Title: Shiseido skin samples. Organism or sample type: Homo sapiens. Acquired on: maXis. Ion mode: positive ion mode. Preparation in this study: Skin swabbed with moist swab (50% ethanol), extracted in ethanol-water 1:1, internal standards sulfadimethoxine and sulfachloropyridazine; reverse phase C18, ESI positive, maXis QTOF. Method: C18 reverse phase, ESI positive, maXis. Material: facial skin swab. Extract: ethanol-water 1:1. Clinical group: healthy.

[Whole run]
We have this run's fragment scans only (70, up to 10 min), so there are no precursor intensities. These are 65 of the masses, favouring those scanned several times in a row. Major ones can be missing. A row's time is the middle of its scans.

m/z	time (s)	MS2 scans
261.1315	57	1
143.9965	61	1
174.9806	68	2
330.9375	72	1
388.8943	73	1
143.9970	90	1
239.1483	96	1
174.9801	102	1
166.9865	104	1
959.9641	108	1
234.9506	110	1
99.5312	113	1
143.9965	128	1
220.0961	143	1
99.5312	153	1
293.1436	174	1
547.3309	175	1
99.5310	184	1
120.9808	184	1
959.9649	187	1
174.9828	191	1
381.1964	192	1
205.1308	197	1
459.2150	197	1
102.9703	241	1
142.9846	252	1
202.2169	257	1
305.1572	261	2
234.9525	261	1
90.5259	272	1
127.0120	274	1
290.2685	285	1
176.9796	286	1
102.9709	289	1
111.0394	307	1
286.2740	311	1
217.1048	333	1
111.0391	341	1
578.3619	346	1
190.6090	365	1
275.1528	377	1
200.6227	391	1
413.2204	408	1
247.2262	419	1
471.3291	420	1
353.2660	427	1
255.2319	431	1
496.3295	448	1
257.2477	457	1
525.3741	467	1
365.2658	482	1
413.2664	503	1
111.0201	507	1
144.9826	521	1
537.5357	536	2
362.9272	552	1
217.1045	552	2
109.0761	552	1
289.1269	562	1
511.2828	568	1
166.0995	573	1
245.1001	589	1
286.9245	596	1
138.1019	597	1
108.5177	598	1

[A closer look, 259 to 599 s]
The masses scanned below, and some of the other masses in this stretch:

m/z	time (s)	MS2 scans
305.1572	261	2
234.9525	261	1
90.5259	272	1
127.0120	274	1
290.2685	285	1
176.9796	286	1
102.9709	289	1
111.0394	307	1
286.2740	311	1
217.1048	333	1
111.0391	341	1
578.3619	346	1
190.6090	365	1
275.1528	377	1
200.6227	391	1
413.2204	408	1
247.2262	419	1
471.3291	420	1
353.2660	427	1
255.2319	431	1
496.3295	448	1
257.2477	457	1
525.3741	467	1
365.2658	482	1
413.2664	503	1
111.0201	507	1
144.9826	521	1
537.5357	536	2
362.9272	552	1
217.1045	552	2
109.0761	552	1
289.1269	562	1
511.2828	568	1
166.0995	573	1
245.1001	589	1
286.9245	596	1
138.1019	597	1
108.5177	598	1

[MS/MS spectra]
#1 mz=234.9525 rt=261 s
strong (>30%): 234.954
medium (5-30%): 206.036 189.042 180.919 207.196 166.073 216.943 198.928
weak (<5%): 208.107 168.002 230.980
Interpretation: Reads as inorganic or metal-containing ion. A better scan would help confirm this.

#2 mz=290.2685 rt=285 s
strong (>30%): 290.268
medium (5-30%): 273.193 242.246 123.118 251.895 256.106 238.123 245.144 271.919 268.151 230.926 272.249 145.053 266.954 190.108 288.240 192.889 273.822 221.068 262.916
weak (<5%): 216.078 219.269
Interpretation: Ion formula probably C16H36NO3+. A better scan would help confirm this.

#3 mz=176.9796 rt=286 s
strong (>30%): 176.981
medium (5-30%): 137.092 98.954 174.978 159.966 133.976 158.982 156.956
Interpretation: Ion formula probably C6H2NaO5+. This ion alone may not settle the call.

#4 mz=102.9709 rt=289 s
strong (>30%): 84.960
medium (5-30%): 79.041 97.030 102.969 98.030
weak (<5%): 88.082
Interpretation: Reads as inorganic or metal-containing ion. A better scan would help confirm this.

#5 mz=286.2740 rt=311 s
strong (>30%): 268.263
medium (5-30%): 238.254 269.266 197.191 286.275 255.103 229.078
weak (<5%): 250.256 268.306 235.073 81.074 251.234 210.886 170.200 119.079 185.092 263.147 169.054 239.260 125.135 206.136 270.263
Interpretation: C17H36NO2+; most likely C17H35NO2 as [M+H]+. No structure assigned. A better scan would help confirm this.
Peak assignments:
286.275 C17H36NO2+ (precursor)
268.263 C17H34NO+
250.256 C17H32N+
238.254 C16H32N+
197.191 C13H25O+

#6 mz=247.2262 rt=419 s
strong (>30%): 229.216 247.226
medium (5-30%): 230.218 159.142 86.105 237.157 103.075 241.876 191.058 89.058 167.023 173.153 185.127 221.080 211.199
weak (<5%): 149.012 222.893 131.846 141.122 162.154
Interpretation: Ion formula probably C14H31O3+. A better scan would help confirm this.
Peak assignments:
247.226 C14H31O3+ (precursor)
229.216 C14H29O2+
173.153 C10H21O2+
103.075 C5H11O2+

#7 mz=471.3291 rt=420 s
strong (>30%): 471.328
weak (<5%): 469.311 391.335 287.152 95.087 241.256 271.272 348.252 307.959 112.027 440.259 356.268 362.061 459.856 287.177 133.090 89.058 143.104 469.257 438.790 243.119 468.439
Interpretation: The ion is C24H48NaO7+. This ion alone may not settle the call.

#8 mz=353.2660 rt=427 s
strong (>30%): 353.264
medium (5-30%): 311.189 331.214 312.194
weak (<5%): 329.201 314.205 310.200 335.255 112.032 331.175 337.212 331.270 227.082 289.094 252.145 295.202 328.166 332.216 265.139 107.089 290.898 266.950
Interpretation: Ion formula probably C19H38NaO4+. This ion alone may not settle the call.

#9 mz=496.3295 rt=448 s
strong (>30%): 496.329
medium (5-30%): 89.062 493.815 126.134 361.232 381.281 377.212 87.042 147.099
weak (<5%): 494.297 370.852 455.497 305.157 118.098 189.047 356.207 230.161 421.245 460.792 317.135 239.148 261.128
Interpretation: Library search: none. No formula scored well. Fragments with one fitting formula: 118.098 C4H12N3O+, 89.062 C4H9O2+. Often a marker: 89.062 (polyethylene glycol unit); isomers are possible.

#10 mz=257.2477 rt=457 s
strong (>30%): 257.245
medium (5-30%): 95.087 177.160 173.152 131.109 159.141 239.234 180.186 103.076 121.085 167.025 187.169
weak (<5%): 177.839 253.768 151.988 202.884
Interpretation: C16H33O2+; most likely C16H32O2 as [M+H]+. No structure assigned.

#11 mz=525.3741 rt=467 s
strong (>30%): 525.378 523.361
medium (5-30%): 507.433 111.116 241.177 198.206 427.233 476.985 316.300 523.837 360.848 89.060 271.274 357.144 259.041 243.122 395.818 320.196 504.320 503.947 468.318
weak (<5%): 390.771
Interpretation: The ion is C28H54NaO7+. A better scan would help confirm this.

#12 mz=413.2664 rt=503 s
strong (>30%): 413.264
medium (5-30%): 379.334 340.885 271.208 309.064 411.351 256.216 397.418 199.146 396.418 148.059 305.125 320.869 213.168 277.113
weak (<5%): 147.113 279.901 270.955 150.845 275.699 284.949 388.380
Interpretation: Ion formula probably C24H38NaO4+. A better scan would help confirm this.

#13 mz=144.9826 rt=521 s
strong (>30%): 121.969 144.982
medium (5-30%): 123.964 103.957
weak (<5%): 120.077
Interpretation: Reads as inorganic or metal-containing ion.

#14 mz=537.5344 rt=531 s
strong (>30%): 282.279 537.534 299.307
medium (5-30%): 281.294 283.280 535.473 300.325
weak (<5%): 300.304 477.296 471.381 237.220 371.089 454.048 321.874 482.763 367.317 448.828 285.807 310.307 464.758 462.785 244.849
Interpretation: Tentatively N-[2-(hexadecanoylamino)ethyl]hexadecanamide, CCCCCCCCCCCCCCCC(=O)NCCNC(=O)CCCCCCCCCCCCCCC or a related isomer (C34H68N2O2, [M+H]+). Likely class: Fatty Acyls. A better scan would help confirm this.
Peak assignments:
537.534 C34H69N2O2+ (precursor)
300.325 C19H42NO+
299.307 C18H39N2O+
282.279 C18H36NO+
281.294 C18H37N2+

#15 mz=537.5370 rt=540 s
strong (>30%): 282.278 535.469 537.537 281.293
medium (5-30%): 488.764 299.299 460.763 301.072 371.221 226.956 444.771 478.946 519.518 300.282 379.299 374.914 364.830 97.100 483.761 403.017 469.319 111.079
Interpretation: Ion formula probably C34H69N2O2+.

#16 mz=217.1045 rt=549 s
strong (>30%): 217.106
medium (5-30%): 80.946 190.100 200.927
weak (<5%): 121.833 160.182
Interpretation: Reads as inorganic or metal-containing ion. A better scan would help confirm this.

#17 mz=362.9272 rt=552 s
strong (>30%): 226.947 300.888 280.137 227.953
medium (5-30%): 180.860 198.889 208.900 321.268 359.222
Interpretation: Reads as salt cluster ion. A better scan would help confirm this.

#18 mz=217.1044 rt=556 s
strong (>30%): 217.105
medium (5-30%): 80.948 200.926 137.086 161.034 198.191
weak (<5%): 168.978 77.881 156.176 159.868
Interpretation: Reads as inorganic or metal-containing ion. A better scan would help confirm this.

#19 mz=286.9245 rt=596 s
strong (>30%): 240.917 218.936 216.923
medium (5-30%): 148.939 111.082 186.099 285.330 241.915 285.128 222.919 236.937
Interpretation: Reads as inorganic or metal-containing ion. A better scan would help confirm this.

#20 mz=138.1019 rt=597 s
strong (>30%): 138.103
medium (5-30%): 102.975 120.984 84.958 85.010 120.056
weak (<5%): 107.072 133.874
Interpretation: C7H12N3+; most likely C7H11N3 as [M+H]+. No structure assigned.

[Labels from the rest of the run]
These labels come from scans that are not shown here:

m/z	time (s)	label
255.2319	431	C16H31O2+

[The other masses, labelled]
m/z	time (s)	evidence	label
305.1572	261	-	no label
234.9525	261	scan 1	probably an inorganic or metal-containing ion
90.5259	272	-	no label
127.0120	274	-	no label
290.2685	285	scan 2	tentatively C16H36NO3+
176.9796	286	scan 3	tentatively C6H2NaO5+
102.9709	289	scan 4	probably an inorganic or metal-containing ion
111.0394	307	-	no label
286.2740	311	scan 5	probably C17H35NO2 [M+H]+
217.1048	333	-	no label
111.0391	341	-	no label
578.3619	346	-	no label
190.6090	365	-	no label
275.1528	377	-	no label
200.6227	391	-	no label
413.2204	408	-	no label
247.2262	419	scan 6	tentatively C14H31O3+
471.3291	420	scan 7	probably C24H48NaO7+
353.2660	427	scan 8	tentatively C19H38NaO4+
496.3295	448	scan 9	no label
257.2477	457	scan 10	probably C16H32O2 [M+H]+
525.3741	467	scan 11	probably C28H54NaO7+
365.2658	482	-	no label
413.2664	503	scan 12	tentatively C24H38NaO4+
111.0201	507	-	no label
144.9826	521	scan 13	probably an inorganic or metal-containing ion
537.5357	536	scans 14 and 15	tentatively N-[2-(hexadecanoylamino)ethyl]hexadecanamide or an isomer, C34H68N2O2 [M+H]+, usually a lab contaminant
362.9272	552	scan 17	probably a salt cluster ion
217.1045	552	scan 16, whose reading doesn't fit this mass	no label
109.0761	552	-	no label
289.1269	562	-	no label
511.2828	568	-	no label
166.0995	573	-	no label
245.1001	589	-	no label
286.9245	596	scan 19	probably an inorganic or metal-containing ion
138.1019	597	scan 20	probably C7H11N3 [M+H]+
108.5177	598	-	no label